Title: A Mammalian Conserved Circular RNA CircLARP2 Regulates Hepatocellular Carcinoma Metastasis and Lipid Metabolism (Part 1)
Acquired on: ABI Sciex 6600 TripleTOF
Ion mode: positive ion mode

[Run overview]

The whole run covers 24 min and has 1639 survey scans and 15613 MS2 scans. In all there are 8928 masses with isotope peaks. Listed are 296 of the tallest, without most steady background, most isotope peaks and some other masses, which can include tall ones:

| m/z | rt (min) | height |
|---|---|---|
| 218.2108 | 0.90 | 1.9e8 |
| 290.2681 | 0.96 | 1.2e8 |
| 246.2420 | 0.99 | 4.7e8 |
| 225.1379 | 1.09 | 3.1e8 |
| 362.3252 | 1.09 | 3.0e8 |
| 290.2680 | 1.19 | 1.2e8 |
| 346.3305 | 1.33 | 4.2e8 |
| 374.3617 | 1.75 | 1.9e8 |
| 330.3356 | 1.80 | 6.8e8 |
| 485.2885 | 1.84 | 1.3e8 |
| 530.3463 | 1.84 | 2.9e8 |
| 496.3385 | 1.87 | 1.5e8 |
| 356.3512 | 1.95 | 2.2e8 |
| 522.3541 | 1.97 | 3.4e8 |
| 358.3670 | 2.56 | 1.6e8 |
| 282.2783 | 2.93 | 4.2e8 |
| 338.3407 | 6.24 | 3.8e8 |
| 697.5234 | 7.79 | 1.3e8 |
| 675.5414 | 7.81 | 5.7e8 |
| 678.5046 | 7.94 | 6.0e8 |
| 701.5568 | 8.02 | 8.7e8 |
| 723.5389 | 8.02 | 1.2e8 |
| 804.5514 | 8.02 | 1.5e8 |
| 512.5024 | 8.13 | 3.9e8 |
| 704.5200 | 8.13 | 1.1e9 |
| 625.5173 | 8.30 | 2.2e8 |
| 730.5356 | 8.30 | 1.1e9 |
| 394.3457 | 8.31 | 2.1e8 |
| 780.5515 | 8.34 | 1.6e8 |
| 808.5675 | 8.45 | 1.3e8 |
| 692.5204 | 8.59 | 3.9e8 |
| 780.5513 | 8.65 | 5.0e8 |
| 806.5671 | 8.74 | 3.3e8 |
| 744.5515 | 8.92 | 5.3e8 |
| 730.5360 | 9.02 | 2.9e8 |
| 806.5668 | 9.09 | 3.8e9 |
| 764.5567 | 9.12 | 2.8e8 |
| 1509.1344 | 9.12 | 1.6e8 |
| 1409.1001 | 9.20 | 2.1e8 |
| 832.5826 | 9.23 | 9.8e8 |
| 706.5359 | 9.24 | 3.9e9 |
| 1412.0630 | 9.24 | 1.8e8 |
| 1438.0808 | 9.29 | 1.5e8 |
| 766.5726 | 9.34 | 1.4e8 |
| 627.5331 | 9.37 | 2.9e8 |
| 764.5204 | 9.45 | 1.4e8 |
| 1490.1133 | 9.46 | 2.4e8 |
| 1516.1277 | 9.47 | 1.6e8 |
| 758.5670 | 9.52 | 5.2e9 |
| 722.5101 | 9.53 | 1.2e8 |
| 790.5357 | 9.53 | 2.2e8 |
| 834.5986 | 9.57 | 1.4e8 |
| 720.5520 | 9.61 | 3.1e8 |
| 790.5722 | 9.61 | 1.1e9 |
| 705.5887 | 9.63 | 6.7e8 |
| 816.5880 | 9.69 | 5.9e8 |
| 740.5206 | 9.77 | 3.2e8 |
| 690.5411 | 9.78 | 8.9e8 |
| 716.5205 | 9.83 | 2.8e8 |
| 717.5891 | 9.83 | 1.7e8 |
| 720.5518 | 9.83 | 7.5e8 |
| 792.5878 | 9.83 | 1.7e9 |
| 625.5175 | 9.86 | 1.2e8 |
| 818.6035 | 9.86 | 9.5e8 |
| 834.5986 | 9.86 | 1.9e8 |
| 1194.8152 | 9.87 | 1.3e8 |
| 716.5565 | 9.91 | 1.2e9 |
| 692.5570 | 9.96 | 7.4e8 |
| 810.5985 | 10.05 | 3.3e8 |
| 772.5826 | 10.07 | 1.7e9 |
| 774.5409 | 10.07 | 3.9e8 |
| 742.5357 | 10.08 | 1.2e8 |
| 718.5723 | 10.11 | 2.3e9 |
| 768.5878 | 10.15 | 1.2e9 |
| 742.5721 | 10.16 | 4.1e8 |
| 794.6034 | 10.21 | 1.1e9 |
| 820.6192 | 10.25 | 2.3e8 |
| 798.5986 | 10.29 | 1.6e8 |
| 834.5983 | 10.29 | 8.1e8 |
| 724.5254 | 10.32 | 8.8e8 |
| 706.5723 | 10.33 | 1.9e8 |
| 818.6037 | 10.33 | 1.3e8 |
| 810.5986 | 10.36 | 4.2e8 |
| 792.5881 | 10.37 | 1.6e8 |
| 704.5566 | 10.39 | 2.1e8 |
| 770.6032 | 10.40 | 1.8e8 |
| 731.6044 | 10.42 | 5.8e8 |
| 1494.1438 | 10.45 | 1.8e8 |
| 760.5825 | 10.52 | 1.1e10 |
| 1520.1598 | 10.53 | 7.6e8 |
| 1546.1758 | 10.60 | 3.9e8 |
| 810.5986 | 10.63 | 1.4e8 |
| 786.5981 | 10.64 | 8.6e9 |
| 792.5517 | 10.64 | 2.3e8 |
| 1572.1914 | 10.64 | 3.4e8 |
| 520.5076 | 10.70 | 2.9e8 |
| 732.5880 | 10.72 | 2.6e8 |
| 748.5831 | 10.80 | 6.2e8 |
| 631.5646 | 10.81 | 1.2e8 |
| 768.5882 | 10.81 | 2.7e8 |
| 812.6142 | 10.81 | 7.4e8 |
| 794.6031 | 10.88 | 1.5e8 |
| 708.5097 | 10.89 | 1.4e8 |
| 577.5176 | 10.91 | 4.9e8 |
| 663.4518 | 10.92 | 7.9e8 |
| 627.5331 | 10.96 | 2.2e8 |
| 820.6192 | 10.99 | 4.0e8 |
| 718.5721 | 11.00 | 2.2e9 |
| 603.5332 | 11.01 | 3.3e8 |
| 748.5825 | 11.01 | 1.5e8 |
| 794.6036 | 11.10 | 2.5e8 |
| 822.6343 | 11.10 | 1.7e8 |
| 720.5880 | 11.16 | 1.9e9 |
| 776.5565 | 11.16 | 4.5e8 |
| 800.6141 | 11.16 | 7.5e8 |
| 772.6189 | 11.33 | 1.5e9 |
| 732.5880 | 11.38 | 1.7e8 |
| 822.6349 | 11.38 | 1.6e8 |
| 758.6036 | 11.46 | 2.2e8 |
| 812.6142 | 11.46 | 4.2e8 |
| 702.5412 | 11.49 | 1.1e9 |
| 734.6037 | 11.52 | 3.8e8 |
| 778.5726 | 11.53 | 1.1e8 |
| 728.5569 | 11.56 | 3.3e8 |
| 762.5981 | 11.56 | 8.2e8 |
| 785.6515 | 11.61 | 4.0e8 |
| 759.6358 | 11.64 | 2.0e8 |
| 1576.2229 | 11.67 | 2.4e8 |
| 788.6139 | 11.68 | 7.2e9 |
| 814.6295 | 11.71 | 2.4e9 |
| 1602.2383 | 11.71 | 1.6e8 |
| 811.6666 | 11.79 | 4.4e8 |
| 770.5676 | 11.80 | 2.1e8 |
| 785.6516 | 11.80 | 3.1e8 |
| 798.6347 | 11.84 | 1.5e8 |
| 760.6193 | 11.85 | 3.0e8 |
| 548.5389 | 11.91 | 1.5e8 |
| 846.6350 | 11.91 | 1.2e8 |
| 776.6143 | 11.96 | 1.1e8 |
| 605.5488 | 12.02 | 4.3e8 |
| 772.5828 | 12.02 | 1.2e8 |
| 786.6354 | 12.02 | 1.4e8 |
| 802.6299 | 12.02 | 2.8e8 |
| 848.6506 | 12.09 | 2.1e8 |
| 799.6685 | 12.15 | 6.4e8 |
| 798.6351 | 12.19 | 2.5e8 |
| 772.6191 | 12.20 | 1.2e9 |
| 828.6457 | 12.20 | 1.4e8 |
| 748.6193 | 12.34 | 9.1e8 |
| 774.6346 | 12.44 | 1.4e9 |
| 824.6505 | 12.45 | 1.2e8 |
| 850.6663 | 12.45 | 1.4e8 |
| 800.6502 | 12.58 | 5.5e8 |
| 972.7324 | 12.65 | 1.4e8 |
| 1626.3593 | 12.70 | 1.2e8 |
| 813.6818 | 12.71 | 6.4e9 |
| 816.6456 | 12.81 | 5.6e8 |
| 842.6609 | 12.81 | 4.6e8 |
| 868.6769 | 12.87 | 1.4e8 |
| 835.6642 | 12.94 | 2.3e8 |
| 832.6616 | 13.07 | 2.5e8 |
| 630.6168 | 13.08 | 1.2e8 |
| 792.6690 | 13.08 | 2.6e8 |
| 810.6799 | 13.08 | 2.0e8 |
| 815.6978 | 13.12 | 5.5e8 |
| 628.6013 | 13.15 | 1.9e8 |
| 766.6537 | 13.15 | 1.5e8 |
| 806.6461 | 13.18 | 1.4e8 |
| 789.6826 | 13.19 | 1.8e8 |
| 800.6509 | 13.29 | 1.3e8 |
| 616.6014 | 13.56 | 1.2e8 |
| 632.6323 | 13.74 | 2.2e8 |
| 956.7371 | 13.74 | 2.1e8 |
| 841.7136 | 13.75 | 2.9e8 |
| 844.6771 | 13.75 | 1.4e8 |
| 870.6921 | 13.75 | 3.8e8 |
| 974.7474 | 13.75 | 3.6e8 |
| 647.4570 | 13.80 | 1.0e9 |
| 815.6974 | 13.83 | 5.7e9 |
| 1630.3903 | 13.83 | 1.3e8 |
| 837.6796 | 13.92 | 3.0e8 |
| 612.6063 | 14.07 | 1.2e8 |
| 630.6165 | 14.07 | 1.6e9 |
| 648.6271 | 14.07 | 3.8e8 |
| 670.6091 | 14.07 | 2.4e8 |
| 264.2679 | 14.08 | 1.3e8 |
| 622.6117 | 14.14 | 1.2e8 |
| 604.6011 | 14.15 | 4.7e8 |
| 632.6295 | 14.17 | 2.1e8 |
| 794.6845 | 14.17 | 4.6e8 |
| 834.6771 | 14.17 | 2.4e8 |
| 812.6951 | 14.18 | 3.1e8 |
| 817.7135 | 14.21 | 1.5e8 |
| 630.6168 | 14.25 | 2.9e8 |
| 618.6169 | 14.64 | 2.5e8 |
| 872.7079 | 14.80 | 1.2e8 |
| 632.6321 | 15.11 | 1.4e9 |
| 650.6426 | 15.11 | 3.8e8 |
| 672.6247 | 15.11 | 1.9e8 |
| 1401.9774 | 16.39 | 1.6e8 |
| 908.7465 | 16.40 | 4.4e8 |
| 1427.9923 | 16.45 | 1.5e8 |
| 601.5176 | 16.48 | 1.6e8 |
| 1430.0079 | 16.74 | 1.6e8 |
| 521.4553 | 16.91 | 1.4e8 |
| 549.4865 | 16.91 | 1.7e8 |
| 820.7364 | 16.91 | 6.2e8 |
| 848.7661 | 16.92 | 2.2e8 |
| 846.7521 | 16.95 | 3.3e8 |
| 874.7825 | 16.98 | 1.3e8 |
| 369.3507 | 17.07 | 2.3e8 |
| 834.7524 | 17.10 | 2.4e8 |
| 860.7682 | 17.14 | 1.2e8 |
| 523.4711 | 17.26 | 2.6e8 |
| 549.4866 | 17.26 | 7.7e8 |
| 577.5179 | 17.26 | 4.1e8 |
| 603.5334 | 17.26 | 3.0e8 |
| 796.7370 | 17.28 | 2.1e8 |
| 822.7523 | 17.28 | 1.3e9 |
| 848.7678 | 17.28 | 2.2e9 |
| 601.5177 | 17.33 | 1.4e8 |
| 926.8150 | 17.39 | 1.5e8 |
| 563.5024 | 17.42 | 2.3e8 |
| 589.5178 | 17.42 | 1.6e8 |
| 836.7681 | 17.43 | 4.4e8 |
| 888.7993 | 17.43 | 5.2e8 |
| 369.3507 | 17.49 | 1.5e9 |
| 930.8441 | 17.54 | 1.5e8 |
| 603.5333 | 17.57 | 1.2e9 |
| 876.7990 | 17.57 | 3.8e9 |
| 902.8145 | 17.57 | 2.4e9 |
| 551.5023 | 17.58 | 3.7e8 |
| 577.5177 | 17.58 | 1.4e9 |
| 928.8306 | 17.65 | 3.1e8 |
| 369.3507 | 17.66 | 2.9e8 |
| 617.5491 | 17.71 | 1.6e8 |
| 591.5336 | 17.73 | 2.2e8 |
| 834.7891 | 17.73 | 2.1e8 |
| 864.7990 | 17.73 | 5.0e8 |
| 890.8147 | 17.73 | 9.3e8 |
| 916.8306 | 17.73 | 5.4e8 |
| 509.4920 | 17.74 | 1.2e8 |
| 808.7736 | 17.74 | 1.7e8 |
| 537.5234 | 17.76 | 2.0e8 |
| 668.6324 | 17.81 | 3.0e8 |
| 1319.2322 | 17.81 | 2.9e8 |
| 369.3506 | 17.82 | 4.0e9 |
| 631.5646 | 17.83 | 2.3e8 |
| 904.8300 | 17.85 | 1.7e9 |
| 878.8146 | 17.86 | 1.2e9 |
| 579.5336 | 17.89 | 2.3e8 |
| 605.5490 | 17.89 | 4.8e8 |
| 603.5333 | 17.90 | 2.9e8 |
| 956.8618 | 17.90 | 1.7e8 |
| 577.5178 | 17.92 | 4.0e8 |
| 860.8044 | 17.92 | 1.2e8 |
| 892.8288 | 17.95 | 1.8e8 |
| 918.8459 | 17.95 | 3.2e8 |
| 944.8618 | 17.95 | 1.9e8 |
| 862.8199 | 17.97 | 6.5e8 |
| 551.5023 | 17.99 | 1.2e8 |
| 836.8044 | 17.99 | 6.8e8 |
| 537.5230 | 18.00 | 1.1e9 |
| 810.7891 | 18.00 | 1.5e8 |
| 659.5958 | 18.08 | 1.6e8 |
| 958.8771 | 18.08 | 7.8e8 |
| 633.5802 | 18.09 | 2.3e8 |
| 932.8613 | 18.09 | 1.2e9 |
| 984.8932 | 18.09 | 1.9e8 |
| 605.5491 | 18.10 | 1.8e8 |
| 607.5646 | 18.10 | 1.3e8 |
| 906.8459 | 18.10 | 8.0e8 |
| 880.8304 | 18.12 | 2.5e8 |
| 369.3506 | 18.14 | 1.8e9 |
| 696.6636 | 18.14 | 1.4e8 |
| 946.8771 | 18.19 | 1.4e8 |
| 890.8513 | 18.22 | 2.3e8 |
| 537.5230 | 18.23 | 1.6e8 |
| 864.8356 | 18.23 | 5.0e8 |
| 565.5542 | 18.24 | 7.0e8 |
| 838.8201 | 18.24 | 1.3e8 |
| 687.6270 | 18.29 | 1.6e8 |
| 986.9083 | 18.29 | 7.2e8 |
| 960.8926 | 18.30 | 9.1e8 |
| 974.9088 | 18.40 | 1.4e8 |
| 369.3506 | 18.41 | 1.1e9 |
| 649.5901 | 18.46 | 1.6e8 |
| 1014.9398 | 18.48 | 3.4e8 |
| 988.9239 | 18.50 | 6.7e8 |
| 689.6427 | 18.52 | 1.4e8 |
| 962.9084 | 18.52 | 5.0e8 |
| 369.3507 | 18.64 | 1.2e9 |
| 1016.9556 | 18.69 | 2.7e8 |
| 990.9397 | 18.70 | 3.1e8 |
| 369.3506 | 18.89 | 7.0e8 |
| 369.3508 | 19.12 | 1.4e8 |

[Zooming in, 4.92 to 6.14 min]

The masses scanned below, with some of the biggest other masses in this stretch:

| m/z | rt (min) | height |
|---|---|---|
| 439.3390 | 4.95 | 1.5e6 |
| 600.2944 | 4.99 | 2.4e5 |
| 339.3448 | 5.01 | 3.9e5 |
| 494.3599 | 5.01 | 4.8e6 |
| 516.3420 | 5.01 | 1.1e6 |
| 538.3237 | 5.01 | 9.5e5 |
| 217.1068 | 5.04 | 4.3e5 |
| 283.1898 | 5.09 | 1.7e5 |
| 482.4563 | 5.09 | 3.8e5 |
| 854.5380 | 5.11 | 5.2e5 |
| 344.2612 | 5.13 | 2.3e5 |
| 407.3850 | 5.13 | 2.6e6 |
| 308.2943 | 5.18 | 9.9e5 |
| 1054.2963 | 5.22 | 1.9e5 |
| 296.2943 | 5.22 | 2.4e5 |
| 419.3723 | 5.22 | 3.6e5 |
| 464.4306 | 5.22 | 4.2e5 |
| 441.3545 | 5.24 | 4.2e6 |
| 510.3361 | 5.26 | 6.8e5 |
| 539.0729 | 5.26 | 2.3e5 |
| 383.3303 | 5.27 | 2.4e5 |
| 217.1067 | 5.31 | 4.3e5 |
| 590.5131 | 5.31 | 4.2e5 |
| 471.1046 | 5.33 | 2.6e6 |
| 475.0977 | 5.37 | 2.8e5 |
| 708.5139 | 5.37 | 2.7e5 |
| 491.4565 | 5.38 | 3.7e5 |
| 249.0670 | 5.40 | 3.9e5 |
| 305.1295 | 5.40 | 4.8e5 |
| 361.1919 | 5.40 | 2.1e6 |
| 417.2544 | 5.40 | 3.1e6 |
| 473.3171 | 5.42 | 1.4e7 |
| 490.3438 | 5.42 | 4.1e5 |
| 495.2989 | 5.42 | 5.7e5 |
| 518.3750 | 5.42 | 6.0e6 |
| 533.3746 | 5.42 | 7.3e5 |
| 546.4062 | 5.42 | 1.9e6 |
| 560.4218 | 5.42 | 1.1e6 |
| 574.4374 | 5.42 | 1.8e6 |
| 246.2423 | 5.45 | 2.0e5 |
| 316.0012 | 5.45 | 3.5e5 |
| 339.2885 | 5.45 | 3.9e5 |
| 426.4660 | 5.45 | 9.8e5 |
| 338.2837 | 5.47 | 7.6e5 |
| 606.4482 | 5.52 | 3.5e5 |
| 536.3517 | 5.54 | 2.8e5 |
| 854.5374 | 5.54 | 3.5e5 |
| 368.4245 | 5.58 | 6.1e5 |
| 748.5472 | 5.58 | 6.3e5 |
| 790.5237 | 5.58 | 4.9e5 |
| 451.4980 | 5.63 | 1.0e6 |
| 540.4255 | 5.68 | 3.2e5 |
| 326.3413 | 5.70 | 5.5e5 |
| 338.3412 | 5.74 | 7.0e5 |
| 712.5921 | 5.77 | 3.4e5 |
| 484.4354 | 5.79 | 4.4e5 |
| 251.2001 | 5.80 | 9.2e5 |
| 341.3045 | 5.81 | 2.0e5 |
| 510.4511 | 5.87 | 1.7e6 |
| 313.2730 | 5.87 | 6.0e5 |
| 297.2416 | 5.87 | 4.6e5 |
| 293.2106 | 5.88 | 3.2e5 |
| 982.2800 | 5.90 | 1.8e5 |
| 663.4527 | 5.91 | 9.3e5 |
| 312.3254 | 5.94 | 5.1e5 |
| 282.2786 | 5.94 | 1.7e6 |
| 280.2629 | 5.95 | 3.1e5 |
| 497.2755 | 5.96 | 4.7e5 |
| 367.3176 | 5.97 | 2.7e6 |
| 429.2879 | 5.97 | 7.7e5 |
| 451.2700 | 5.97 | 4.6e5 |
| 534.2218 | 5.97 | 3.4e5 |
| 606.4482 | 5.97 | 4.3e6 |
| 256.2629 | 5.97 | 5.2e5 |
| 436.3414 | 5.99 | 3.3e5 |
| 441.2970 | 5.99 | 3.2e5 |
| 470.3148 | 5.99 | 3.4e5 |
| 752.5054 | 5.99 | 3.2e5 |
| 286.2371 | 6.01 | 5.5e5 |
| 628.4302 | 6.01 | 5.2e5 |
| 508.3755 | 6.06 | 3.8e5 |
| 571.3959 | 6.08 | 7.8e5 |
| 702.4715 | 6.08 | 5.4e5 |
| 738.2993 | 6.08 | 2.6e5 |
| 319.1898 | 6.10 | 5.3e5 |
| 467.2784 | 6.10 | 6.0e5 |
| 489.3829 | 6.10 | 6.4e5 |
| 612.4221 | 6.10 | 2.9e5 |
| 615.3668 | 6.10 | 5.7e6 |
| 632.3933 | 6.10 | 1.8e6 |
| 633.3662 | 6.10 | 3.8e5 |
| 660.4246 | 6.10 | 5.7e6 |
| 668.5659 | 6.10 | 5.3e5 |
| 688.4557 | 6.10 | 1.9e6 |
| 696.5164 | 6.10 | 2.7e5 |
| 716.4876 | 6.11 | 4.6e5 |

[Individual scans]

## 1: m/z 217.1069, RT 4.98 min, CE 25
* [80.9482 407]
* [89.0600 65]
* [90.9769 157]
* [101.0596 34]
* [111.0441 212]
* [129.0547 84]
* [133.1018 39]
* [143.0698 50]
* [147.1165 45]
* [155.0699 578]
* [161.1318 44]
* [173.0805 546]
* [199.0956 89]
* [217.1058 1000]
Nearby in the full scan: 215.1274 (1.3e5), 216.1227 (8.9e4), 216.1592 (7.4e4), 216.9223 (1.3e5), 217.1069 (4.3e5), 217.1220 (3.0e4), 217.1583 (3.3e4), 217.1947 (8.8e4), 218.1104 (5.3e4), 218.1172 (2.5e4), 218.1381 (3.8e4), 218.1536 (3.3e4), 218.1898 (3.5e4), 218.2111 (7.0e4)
Ion C10H17O5+, likely [M+H]+ of C10H16O5; structure open. Confidence 0.79.
Annotated peaks: 89.0600: C4H9O2+ loss of C6H8O3; 101.0596: C5H9O2+ loss of C5H8O3; 111.0441: C6H7O2+ loss of C4H10O3; 129.0547: C6H9O3+ loss of C4H8O2; 143.0698: C7H11O3+ loss of C3H6O2; 155.0699: C8H11O3+ loss of C2H6O2; 173.0805: C8H13O4+ loss of C2H4O; 199.0956: C10H15O4+ loss of H2O; 217.1058: C10H17O5+ precursor
Structure candidates, most likely first: Lactone G (AA-DEG), O=C1CCCCC(=O)OCCOCCO1 as [M+H]+ (0.29); bis(2-hydroxyethyl) hexanedioate, O=C(CCCCC(=O)OCCO)OCCO as [M+H-H2O]+ (0.05); other (0.66)

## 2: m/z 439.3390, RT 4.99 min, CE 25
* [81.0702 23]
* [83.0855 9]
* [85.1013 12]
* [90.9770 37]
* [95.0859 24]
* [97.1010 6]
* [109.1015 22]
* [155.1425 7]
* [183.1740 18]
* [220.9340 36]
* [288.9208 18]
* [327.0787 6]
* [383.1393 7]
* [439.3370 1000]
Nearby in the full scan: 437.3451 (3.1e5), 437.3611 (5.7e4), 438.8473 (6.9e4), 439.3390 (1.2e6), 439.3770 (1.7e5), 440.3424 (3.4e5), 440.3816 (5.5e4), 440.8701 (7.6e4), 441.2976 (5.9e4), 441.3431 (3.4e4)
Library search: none. Formula: undetermined. Small ions: 109.1015 C8H13+, 97.1010 C7H13+, 95.0859 C7H11+, 85.1013 C6H13+, 83.0855 C6H11+, 81.0702 C6H9+.

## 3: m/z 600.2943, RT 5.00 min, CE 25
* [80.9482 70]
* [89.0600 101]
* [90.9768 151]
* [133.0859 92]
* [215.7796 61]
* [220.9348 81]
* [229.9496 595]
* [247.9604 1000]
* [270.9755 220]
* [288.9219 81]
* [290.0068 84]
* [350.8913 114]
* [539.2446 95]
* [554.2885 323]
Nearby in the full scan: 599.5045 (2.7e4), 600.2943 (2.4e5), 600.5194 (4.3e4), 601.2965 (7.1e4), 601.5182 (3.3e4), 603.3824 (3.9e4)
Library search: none. Formula: undetermined. Small ions: 133.0859 C6H13O3+, 89.0600 C4H9O2+.

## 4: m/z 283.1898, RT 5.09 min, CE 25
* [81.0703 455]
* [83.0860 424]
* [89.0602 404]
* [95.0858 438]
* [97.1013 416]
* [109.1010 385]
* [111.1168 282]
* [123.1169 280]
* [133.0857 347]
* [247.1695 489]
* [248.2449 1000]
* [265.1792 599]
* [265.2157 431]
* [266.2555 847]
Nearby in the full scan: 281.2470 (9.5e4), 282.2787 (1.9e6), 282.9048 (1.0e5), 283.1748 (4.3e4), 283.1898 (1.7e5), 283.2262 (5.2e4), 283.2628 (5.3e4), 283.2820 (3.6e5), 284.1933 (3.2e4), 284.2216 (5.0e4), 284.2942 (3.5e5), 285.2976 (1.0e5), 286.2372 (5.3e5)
Ion formula probably C16H27O4+. Confidence 0.69. The spectrum may be mixed.
Annotated peaks: 81.0703: C6H9+; 83.0860: C6H11+; 95.0858: C7H11+ loss of C9H16O4; 97.1013: C7H13+ loss of C9H14O4; 109.1010: C8H13+ loss of C8H14O4; 111.1168: C8H15+ loss of C8H12O4; 123.1169: C9H15+ loss of C7H12O4; 247.1695: C16H23O2+ loss of 2 H2O; 265.1792: C16H25O3+ loss of H2O

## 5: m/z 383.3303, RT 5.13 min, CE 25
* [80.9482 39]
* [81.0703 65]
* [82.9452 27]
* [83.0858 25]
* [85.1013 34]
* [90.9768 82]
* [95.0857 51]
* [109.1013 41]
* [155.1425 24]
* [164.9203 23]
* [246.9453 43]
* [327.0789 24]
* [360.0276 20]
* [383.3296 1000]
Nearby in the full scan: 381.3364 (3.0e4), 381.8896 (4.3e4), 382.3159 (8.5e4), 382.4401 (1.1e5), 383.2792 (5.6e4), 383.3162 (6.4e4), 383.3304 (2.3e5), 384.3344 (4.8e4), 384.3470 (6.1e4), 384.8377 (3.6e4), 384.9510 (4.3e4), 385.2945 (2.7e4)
Ion formula probably C27H43O+. The call may need more than this one scan. Confidence 0.74.
Annotated peaks: 81.0703: C6H9+; 83.0858: C6H11+; 85.1013: C6H13+; 95.0857: C7H11+; 109.1013: C8H13+; 155.1425: C10H19O+; 383.3296: C27H43O+ precursor
Structure candidates, most likely first: 3,5-cholestadien-7-one, CC(C)CCCC(C)C1CCC2C3C(=O)C=C4C=CCCC4(C)C3CCC12C as [M+H]+ (0.32); CC(C)CCCC(C)C1CCC2C3=CC=C4CC(=O)CCC4(C)C3CCC21C as [M+H]+ (0.08); 7-Oxocholesterol, CC(C)CCCC(C)C1CCC2C3C(=O)C=C4CC(O)CCC4(C)C3CCC12C as [M+H-H2O]+ (0.03); CC(C)CCCC(C)C1CCC2C3C(C=O)=C4C=CCCC4(C)C3CCC12C as [M+H]+ (0.03); other (0.54)

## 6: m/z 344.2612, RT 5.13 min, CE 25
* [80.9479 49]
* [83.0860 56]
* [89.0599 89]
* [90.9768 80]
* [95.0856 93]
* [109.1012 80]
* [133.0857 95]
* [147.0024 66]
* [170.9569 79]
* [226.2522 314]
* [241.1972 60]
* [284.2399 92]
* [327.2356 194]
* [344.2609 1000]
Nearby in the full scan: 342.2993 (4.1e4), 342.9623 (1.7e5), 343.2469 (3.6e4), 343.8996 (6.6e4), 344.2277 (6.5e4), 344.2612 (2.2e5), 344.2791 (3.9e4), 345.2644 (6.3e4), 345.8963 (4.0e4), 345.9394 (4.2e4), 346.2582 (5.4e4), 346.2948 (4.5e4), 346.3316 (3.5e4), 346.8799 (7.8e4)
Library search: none. Formula: undetermined. Neutral losses: NH3 to 327.2356, C2H4O2 to 284.2399. Small ions: 133.0857 C6H13O3+, 109.1012 C8H13+, 95.0856 C7H11+, 89.0599 C4H9O2+, 83.0860 C6H11+.

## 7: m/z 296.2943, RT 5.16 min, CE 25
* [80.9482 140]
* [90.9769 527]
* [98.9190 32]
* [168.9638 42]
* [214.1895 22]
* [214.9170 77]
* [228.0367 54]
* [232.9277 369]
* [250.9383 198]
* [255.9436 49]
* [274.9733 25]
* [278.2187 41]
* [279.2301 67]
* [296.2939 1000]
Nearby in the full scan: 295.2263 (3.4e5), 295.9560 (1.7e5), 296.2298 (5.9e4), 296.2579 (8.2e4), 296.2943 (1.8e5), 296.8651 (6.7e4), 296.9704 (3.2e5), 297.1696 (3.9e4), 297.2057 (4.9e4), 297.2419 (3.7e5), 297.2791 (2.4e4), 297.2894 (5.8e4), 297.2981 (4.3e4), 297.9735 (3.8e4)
Ion formula probably C19H38NO+. The call may need more than this one scan. Much of the strong signal is not assigned to this ion. The spectrum may be mixed.

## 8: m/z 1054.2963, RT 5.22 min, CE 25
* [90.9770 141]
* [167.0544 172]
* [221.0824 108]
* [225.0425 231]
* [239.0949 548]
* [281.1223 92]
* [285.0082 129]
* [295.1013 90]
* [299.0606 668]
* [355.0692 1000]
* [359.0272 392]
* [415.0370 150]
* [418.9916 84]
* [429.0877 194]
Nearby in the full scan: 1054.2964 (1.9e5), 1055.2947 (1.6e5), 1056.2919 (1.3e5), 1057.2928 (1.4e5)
Likely siloxane background ion. Confidence 0.95.

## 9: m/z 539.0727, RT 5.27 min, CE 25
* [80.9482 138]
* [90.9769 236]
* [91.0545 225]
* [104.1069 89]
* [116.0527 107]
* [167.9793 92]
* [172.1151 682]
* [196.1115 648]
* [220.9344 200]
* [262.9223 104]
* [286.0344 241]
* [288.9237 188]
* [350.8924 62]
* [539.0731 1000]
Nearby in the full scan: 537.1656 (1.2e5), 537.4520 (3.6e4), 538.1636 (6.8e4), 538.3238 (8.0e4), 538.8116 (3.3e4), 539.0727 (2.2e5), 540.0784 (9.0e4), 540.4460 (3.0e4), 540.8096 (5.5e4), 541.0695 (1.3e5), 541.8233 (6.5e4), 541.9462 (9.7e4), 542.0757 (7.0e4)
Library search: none. Formula: undetermined. Small ions: 104.1069 C5H14NO+, 91.0545 C7H7+.

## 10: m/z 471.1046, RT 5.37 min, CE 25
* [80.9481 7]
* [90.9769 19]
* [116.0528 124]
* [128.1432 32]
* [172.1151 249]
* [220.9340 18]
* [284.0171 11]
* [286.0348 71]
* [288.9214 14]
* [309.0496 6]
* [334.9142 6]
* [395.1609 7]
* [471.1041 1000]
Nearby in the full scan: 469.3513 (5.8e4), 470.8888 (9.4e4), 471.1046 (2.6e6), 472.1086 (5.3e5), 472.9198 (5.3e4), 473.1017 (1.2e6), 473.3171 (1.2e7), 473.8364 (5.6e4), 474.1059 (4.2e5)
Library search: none. Formula: undetermined. Small ions: 128.1432 C8H18N+.

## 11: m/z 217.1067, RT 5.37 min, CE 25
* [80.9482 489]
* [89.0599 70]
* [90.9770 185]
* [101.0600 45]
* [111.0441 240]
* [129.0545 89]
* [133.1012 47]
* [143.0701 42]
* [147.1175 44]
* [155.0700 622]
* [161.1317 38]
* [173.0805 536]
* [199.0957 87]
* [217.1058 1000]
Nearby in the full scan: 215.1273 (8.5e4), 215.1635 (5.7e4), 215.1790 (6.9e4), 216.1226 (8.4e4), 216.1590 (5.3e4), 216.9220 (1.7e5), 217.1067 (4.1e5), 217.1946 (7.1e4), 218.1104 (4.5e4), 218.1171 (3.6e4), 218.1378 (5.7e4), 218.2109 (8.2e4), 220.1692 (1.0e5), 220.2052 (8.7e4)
Ion C10H17O5+, likely [M+H]+ of C10H16O5; structure open. Confidence 0.79.
Annotated peaks: 89.0599: C4H9O2+ loss of C6H8O3; 101.0600: C5H9O2+ loss of C5H8O3; 111.0441: C6H7O2+ loss of C4H10O3; 129.0545: C6H9O3+ loss of C4H8O2; 143.0701: C7H11O3+ loss of C3H6O2; 155.0700: C8H11O3+ loss of C2H6O2; 173.0805: C8H13O4+ loss of C2H4O; 199.0957: C10H15O4+ loss of H2O; 217.1058: C10H17O5+ precursor
Structure candidates, most likely first: Lactone G (AA-DEG), O=C1CCCCC(=O)OCCOCCO1 as [M+H]+ (0.29); bis(2-hydroxyethyl) hexanedioate, O=C(CCCCC(=O)OCCO)OCCO as [M+H-H2O]+ (0.05); other (0.66)

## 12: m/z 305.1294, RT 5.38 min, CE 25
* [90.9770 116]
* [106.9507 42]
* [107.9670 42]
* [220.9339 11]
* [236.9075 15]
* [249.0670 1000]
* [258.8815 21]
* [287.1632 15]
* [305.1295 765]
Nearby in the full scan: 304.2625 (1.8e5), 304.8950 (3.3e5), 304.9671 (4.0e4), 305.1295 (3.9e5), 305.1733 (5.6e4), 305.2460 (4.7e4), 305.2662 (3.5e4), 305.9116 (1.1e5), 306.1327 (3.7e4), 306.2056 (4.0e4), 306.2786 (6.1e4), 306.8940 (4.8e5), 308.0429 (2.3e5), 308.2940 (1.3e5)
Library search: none. Ranked ion formulas (unconfirmed): C17H22O3P+, score 0.31. Neutral losses: C4H8 to 249.0670. The spectrum may be mixed.

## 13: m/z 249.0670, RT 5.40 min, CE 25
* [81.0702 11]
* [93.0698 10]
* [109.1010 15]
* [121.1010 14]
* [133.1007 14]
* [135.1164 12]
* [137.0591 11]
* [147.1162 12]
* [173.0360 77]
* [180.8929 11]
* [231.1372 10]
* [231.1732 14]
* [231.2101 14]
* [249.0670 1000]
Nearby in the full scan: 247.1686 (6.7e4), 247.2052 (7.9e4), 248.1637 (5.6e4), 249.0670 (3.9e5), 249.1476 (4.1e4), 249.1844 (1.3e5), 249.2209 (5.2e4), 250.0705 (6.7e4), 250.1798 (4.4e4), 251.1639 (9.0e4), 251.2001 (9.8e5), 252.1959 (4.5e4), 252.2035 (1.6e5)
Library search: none. Ranked ion formulas (unconfirmed): C13H14O3P+, score 0.56; C14H14ClO2+, score 0.44. If C13H14O3P+: assigned ions: 173.0360 C7H10O3P+, 133.1007 C10H13+, 93.0698 C7H9+, 81.0702 C6H9+.

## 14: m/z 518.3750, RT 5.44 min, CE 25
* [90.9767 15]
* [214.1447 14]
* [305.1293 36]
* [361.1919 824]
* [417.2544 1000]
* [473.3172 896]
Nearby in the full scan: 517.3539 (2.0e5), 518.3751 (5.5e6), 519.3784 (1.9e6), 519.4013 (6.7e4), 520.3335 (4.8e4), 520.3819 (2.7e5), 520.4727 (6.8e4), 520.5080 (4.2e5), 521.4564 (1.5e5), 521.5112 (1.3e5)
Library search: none. Ranked ion formulas (unconfirmed): C31H53NO3P+, score 0.17.

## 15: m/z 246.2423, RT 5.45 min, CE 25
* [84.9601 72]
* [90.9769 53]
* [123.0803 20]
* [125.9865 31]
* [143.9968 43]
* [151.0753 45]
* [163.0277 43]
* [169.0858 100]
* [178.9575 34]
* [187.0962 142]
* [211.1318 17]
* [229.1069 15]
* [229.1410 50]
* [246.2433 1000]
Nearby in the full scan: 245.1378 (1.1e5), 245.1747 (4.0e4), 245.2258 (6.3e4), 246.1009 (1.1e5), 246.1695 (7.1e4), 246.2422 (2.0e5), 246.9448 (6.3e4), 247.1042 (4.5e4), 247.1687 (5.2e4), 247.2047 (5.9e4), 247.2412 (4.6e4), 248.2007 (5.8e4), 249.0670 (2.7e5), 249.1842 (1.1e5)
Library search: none. Formula: undetermined.

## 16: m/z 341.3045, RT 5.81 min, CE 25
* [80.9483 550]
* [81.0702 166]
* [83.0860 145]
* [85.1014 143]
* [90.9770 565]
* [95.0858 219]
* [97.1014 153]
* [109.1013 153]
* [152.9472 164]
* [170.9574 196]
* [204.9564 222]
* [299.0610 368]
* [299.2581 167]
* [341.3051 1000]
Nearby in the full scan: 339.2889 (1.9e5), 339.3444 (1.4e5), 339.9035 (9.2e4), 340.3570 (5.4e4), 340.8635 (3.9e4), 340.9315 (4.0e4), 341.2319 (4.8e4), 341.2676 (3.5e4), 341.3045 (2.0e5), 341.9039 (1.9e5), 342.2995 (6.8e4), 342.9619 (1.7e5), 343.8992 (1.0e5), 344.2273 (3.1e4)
Ion formula probably C21H41O3+. The call may need more than this one scan.

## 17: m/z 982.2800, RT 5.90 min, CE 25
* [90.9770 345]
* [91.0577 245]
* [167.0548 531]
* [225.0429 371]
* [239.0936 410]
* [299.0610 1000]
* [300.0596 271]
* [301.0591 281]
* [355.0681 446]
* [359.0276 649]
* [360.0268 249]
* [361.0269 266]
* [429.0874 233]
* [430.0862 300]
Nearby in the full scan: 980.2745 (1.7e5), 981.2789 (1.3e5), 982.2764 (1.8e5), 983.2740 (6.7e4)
Likely siloxane background ion. Confidence 0.95.

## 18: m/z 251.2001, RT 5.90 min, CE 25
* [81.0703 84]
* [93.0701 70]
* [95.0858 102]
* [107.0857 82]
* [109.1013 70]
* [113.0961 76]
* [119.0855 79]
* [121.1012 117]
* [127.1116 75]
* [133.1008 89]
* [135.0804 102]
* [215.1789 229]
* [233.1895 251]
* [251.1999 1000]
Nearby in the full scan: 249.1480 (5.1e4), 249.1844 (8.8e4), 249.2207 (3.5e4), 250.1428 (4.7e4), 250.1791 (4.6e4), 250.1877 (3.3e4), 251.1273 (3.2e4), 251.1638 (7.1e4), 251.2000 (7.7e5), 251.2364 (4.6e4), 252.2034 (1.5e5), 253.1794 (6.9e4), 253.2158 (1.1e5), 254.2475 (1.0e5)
Composition C16H27O2+; not identified further. Confidence 1.00.
Annotated peaks: 81.0703: C6H9+ loss of C10H18O2; 93.0701: C7H9+ loss of C9H18O2; 95.0858: C7H11+ loss of C9H16O2; 107.0857: C8H11+ loss of C8H16O2; 109.1013: C8H13+ loss of C8H14O2; 113.0961: C7H13O+ loss of C9H14O; 119.0855: C9H11+ loss of C7H16O2; 121.1012: C9H13+ loss of C7H14O2; 127.1116: C8H15O+ loss of C8H12O; 133.1008: C10H13+ loss of C6H14O2; 135.0804: C9H11O+ loss of C7H16O; 215.1789: C16H23+ loss of 2 H2O; 233.1895: C16H25O+ loss of H2O; 251.1999: C16H27O2+ precursor

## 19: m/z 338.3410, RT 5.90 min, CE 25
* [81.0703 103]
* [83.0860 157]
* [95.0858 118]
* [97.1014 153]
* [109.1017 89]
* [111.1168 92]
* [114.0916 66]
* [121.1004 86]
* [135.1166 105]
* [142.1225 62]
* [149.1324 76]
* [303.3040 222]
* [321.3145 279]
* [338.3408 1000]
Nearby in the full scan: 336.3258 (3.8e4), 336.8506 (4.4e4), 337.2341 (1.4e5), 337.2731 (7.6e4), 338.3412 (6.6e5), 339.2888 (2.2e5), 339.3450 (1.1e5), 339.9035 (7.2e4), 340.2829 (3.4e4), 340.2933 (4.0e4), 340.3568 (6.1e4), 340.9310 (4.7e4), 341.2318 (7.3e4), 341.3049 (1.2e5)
Ion C22H44NO+, likely [M+H]+ of C22H43NO; structure open. Confidence 0.98. Class: Fatty Acyls.
Annotated peaks: 81.0703: C6H9+; 83.0860: C6H11+; 95.0858: C7H11+; 97.1014: C7H13+; 109.1017: C8H13+; 111.1168: C8H15+; 114.0916: C6H12NO+; 121.1004: C9H13+; 135.1166: C10H15+; 142.1225: C8H16NO+ loss of C14H28; 149.1324: C11H17+; 303.3040: C22H39+ loss of H2O + NH3; 321.3145: C22H41O+ loss of NH3; 338.3408: C22H44NO+ precursor

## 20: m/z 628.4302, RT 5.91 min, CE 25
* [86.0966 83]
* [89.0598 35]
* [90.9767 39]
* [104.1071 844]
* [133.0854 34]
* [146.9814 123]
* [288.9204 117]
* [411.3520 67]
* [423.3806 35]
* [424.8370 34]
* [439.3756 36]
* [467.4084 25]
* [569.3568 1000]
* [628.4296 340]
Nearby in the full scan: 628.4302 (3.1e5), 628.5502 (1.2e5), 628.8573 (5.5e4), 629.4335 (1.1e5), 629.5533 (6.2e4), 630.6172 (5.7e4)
Composition C32H64NNaO7P+; not identified further. Confidence 0.97. Class: Glycerophospholipids.
Annotated peaks: 86.0966: C5H12N+; 104.1071: C5H14NO+; 146.9814: C2H5NaO4P+; 569.3568: C29H55NaO7P+ loss of C3H9N; 628.4296: C32H64NNaO7P+ precursor

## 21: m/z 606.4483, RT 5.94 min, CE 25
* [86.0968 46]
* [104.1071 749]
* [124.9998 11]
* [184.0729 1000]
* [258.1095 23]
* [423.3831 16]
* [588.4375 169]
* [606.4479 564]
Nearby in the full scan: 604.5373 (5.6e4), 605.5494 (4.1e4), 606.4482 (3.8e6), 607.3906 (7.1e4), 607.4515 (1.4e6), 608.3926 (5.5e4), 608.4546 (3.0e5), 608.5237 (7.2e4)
[M+H]+ of LPC 24:1, C32H64NO7P (rule-based lipid annotation). Double-bond position and branching are not determined.
Annotated peaks: 86.0968: C5H12N+; 104.1071: C5H14NO+; 184.0729: C5H15NO4P+; 588.4375: C32H63NO6P+ loss of H2O; 606.4479: C32H65NO7P+ precursor

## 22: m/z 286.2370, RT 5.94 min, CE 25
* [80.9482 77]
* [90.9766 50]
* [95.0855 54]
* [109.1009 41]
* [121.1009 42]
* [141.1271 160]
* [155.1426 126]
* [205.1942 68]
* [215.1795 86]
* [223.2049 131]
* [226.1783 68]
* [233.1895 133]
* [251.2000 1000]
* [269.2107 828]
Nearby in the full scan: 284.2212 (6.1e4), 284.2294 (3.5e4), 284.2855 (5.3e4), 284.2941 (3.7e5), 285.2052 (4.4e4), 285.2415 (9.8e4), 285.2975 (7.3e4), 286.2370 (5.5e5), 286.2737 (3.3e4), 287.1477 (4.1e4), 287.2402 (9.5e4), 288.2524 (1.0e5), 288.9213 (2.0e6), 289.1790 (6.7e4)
Ion C16H32NO3+, likely [M+NH4]+ of C16H28O3; structure open. Confidence 0.84.
Annotated peaks: 95.0855: C7H11+ loss of C9H21NO3; 109.1009: C8H13+ loss of C8H19NO3; 121.1009: C9H13+; 141.1271: C9H17O+ loss of C7H15NO2; 155.1426: C10H19O+ loss of C6H13NO2; 205.1942: C15H25+; 215.1795: C16H23+; 223.2049: C15H27O+ loss of CH5NO2; 233.1895: C16H25O+ loss of 2 H2O + NH3; 251.2000: C16H27O2+ loss of H2O + NH3; 269.2107: C16H29O3+ loss of NH3

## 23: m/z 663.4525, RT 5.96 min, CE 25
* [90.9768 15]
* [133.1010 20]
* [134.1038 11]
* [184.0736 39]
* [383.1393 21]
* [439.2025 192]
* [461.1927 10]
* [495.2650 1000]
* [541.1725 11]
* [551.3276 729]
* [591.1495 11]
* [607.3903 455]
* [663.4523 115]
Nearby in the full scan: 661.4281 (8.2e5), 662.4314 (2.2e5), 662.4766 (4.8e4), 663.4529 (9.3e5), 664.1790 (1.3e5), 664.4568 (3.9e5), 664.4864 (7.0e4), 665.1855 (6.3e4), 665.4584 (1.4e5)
[M+H]+, C42H63O4P, CC(C)(C)c1ccc(OP(=O)(Oc2ccc(C(C)(C)C)cc2C(C)(C)C)Oc2ccc(C(C)(C)C)cc2C(C)(C)C)c(C(C)(C)C)c1, Tris(2,4-di-tert-butylphenyl)phosphate [level 2]. Belongs to Organic phosphoric acids and derivatives.
Annotated peaks: 439.2025: C26H32O4P+; 495.2650: C30H40O4P+ loss of C12H24; 551.3276: C34H48O4P+ loss of C8H16; 607.3903: C38H56O4P+ loss of C4H8; 663.4523: C42H64O4P+ precursor

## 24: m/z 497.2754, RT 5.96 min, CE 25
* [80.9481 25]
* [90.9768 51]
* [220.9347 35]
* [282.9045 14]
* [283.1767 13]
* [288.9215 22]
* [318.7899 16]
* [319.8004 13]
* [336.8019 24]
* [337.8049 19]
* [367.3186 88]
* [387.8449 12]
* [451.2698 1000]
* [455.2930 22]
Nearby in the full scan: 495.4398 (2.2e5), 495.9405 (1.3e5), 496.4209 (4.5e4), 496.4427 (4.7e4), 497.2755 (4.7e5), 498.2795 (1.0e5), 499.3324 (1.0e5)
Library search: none. Ranked ion formulas (unconfirmed): C27H37N4O5+, score 0.13.

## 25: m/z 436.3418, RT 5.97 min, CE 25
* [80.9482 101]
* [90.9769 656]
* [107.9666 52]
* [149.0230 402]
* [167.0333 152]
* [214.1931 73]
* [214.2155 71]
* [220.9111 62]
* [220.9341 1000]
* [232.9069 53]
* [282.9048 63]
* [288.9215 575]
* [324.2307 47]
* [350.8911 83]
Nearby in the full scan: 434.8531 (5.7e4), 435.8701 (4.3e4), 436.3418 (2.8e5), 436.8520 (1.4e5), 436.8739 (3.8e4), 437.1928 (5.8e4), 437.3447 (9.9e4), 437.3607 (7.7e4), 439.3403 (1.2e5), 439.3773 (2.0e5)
Ion formula probably C26H46NO4+. Another ion of the same compound would help confirm this. Much of the strong signal is not assigned to this ion.

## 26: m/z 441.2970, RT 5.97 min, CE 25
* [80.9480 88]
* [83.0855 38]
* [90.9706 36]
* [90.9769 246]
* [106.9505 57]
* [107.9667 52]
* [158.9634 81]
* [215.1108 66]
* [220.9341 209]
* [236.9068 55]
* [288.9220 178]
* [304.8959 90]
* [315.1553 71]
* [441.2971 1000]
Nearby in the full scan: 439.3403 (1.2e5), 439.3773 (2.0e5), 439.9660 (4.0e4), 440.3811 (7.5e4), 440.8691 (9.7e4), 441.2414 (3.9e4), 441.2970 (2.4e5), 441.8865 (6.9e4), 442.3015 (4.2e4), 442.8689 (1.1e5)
Composition C26H42NaO4+; not identified further. Another ion of the same compound would help confirm this.

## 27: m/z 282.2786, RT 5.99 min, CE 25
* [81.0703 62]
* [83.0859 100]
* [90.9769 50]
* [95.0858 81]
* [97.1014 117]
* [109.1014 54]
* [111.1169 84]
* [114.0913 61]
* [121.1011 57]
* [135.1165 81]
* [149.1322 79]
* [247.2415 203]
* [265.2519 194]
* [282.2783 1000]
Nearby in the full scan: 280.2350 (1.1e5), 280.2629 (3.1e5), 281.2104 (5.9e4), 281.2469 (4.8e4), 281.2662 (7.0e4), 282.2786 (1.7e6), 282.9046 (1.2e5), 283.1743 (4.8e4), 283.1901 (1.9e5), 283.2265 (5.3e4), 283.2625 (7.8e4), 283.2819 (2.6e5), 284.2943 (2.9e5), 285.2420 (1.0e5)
Composition C18H36NO+; not identified further. Confidence 0.99. Class: Fatty Acyls.
Annotated peaks: 81.0703: C6H9+; 83.0859: C6H11+ loss of C12H25NO; 95.0858: C7H11+ loss of C11H25NO; 97.1014: C7H13+ loss of C11H23NO; 109.1014: C8H13+ loss of C10H23NO; 111.1169: C8H15+ loss of C10H21NO; 114.0913: C6H12NO+ loss of C12H24; 121.1011: C9H13+; 135.1165: C10H15+; 149.1322: C11H17+; 247.2415: C18H31+ loss of H2O + NH3; 265.2519: C18H33O+ loss of NH3; 282.2783: C18H36NO+ precursor

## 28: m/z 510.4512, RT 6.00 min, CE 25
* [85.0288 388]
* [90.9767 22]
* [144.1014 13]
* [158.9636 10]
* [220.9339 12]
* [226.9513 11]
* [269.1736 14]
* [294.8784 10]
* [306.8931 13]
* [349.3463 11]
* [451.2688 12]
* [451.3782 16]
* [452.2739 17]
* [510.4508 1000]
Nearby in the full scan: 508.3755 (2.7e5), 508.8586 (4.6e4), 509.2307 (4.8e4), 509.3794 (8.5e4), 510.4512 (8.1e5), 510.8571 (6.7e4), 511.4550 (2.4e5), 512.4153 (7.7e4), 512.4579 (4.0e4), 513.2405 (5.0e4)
Level 3: CAR 24:1 | C31H59NO4 | [M+H]+.
Annotated peaks: 85.0288: C4H5O2+; 451.3782: C28H51O4+ loss of C3H9N; 510.4508: C31H60NO4+ precursor

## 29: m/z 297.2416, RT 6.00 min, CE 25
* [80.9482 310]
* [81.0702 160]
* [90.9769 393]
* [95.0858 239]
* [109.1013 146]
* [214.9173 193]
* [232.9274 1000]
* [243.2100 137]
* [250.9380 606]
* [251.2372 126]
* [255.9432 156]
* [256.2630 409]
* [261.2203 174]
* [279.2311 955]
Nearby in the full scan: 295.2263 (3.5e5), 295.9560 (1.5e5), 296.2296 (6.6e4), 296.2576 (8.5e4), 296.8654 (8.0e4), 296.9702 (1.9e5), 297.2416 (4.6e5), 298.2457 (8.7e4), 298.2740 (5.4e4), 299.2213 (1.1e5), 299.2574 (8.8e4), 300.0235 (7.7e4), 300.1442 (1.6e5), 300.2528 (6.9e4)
Composition C18H33O3+; not identified further. Much of the strong signal is not assigned to this ion.

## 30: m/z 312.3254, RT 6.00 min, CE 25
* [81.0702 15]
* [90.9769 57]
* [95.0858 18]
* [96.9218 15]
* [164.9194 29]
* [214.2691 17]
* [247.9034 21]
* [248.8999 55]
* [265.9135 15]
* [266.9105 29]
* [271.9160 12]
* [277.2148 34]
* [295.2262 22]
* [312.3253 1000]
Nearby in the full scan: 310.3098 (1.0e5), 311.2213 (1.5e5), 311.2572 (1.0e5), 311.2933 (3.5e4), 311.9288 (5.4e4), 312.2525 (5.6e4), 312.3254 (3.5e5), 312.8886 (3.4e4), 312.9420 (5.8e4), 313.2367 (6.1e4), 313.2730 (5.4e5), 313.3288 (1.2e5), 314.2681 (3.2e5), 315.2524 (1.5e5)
Ion formula probably C20H42NO+. A better scan would help confirm this.

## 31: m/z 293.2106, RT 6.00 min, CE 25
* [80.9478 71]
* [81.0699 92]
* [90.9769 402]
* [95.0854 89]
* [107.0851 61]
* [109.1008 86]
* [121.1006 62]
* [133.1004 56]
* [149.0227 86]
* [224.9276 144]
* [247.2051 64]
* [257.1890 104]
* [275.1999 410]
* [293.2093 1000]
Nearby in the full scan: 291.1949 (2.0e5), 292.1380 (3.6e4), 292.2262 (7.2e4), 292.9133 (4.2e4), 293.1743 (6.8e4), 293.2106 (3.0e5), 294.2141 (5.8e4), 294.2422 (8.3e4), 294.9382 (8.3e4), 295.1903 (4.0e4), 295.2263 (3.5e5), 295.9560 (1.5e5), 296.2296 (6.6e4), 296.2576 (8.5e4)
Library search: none. Formula: undetermined. Neutral losses: H2O to 275.1999, CH2O2 to 247.2051. Small ions: 109.1008 C8H13+, 107.0851 C8H11+, 95.0854 C7H11+, 81.0699 C6H9+.

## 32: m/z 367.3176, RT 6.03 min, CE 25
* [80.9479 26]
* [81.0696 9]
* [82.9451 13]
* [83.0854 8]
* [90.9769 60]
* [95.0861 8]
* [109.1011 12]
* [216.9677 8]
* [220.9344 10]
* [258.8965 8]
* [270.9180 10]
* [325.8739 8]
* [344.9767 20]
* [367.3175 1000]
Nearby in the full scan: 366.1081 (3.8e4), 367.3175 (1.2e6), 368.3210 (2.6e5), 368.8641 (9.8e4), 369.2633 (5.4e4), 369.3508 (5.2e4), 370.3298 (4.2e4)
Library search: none. Formula: undetermined. Small ions: 109.1011 C8H13+, 83.0854 C6H11+, 81.0696 C6H9+.

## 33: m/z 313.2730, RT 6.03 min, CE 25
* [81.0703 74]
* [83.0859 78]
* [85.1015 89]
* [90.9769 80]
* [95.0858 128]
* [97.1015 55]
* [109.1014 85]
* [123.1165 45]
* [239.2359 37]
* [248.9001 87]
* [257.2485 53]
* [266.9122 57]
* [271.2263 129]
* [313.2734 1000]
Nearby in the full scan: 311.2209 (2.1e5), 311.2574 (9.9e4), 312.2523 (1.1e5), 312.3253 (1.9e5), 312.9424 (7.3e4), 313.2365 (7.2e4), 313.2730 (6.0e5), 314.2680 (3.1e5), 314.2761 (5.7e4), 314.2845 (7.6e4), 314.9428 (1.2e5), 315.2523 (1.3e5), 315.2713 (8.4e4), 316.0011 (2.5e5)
Probably MG 16:0, C19H38O4, as [M+H-H2O]+. Confidence 0.71.
Annotated peaks: 81.0703: C6H9+; 83.0859: C6H11+; 85.1015: C6H13+; 95.0858: C7H11+; 97.1015: C7H13+; 109.1014: C8H13+; 123.1165: C9H15+ loss of C10H22O3; 257.2485: C16H33O2+ loss of C3H4O; 271.2263: C16H31O3+ loss of C3H6; 313.2734: C19H37O3+ precursor

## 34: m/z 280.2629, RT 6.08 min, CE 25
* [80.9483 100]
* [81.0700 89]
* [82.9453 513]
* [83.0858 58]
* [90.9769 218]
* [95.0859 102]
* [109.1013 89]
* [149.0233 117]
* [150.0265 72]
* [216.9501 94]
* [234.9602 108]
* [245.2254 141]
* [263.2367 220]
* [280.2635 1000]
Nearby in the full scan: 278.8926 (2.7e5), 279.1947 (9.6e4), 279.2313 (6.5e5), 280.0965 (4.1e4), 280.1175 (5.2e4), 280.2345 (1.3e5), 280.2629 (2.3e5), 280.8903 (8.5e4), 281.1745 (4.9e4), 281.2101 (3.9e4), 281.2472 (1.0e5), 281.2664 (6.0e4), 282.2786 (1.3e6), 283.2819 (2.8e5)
Composition C18H34NO+; not identified further. A better scan would help confirm this.

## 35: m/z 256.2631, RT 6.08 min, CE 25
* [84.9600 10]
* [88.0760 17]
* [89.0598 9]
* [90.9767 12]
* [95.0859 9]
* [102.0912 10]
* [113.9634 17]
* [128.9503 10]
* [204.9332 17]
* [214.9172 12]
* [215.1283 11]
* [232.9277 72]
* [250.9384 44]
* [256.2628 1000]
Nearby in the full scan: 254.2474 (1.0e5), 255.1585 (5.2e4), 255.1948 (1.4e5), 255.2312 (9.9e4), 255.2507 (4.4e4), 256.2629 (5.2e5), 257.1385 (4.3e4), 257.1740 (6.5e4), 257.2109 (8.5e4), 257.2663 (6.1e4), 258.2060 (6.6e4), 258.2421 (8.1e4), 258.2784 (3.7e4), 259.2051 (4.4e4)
Ion formula probably C16H34NO+. The call may need more than this one scan.

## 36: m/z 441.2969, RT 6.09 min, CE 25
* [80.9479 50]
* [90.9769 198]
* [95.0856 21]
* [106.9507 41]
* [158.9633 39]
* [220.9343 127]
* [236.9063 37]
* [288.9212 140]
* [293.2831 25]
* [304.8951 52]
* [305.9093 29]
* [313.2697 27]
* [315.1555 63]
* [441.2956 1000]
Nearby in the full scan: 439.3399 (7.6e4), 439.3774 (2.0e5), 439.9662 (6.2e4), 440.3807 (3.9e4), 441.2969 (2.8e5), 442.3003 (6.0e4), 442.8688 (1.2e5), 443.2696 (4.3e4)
Composition C26H42NaO4+; not identified further. Another ion of the same compound would help confirm this.

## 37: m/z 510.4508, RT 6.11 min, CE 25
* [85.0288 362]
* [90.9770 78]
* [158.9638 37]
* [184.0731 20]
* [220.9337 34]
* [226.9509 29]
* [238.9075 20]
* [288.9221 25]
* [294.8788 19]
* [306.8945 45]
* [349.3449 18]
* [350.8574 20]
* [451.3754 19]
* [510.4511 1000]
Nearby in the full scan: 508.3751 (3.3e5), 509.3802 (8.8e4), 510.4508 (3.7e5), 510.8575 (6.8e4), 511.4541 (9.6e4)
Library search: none. Ranked ion formulas (unconfirmed): C31H60NO4+, score 0.16. Small ions: 85.0288 C4H5O2+.

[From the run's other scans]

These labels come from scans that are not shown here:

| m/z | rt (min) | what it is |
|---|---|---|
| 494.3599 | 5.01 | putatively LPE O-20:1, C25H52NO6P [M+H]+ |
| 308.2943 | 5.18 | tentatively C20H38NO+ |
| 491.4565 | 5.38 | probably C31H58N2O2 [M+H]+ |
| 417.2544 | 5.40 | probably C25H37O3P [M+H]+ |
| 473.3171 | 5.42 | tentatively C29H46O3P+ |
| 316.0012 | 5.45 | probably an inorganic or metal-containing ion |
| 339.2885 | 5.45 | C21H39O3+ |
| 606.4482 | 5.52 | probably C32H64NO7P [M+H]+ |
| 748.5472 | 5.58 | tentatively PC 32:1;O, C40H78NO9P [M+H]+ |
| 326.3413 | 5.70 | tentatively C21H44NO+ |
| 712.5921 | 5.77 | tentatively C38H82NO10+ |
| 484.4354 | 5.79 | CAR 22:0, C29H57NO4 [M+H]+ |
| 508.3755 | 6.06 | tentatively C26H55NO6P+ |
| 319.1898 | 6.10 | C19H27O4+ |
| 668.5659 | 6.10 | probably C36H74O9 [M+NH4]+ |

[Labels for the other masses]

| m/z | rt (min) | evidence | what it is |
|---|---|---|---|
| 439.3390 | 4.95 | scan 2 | not assigned |
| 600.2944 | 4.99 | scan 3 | not assigned |
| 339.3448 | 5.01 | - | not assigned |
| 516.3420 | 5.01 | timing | probably [M+Na]+ of the molecule that gives 494.3599 (putatively LPE O-20:1) |
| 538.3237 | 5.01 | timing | probably [M+2Na-H]+ of the molecule that gives 494.3599 (putatively LPE O-20:1) |
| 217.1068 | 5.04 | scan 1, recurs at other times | probably C10H16O5 [M+H]+ (perhaps background, or a peak's tail) |
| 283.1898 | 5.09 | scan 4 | tentatively C16H27O4+ (the spectrum may be mixed) |
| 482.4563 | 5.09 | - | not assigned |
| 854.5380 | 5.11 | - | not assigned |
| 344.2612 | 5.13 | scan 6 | not assigned |
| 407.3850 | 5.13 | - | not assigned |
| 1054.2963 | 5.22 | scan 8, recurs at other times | probably a siloxane background ion (perhaps background, or a peak's tail) |
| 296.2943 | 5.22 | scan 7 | tentatively C19H38NO+ (the spectrum may be mixed) |
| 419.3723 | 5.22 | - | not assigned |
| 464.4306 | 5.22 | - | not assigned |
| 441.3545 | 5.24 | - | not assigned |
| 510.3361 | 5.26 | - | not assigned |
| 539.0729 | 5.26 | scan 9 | not assigned |
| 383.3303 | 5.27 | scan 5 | tentatively C27H43O+ |
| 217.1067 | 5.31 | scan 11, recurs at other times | probably C10H16O5 [M+H]+ (perhaps background, or a peak's tail) |
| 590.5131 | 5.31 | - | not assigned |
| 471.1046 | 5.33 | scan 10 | not assigned |
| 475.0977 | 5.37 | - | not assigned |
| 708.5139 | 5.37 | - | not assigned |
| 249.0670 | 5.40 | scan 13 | not assigned |
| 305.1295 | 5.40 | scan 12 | not assigned |
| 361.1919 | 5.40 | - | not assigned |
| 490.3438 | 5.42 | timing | probably [M+NH4]+ of the molecule that gives 473.3171 (tentatively C29H45O3P) |
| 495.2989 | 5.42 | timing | probably [M+Na]+ of the molecule that gives 473.3171 (tentatively C29H45O3P) |
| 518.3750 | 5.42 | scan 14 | not assigned |
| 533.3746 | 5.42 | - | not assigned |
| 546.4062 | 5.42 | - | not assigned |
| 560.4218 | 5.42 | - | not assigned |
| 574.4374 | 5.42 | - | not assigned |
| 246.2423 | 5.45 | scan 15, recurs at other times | not assigned (perhaps background, or a peak's tail) |
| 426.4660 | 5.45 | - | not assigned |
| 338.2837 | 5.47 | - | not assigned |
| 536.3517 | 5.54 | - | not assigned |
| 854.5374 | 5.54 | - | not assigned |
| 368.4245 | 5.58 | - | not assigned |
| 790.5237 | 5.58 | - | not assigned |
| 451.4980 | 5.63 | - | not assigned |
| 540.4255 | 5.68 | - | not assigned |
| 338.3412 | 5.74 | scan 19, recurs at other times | probably C22H43NO [M+H]+ (perhaps background, or a peak's tail) |
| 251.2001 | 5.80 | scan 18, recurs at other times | C16H27O2+ (perhaps background, or a peak's tail) |
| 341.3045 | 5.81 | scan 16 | tentatively C21H41O3+ |
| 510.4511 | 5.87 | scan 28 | CAR 24:1, C31H59NO4 [M+H]+ |
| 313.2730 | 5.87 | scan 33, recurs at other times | likely MG 16:0, C19H38O4 [M+H-H2O]+ (perhaps background, or a peak's tail) |
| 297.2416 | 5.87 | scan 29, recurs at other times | probably C18H33O3+ (the spectrum may be mixed) (perhaps background, or a peak's tail) |
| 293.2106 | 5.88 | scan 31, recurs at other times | not assigned (perhaps background, or a peak's tail) |
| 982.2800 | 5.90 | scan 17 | probably a siloxane background ion |
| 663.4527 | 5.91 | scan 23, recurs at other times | putatively Tris(2,4-di-tert-butylphenyl)phosphate, C42H63O4P [M+H]+, usually a lab contaminant (perhaps background, or a peak's tail) |
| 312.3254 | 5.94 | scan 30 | tentatively C20H42NO+ |
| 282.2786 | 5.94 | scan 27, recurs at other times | C18H36NO+ (perhaps background, or a peak's tail) |
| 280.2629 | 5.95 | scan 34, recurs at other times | probably C18H34NO+ (perhaps background, or a peak's tail) |
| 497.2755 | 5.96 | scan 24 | not assigned |
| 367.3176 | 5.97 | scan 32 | not assigned |
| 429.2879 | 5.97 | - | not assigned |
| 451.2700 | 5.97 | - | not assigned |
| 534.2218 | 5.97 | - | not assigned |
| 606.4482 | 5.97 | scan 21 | LPC 24:1, C32H64NO7P [M+H]+ |
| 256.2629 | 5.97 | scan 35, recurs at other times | tentatively C16H34NO+ (perhaps background, or a peak's tail) |
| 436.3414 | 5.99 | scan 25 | tentatively C26H46NO4+ (the spectrum may be mixed) |
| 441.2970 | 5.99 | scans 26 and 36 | probably C26H42NaO4+ |
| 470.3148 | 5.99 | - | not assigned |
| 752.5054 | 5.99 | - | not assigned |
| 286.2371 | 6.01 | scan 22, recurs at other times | probably C16H28O3 [M+NH4]+ (perhaps background, or a peak's tail) |
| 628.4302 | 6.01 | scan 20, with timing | probably [M+Na]+ of the molecule that gives 606.4482 (LPC 24:1) |
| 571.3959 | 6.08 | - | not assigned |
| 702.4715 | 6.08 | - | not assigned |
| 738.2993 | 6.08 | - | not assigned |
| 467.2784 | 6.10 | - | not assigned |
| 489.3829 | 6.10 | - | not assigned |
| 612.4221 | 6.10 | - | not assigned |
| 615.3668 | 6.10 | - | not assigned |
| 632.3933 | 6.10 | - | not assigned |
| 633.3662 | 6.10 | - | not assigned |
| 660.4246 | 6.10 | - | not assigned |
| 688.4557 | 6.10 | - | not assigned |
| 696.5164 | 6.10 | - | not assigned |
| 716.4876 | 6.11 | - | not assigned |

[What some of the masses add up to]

- At 5.01 min, 3 masses probably come from one molecule, putatively LPE O-20:1 (C25H52NO6P): 494.3599 [M+H]+, 516.3420 [M+Na]+ and 538.3237 [M+2Na-H]+.
- At 5.42 min, 3 masses probably come from one molecule, C29H45O3P: 473.3171 [M+H]+, 495.2989 [M+Na]+ and 490.3438 [M+NH4]+.
- At 5.97 min, 2 masses probably come from one molecule, LPC 24:1 (C32H64NO7P): 606.4482 [M+H]+ and 628.4302 [M+Na]+.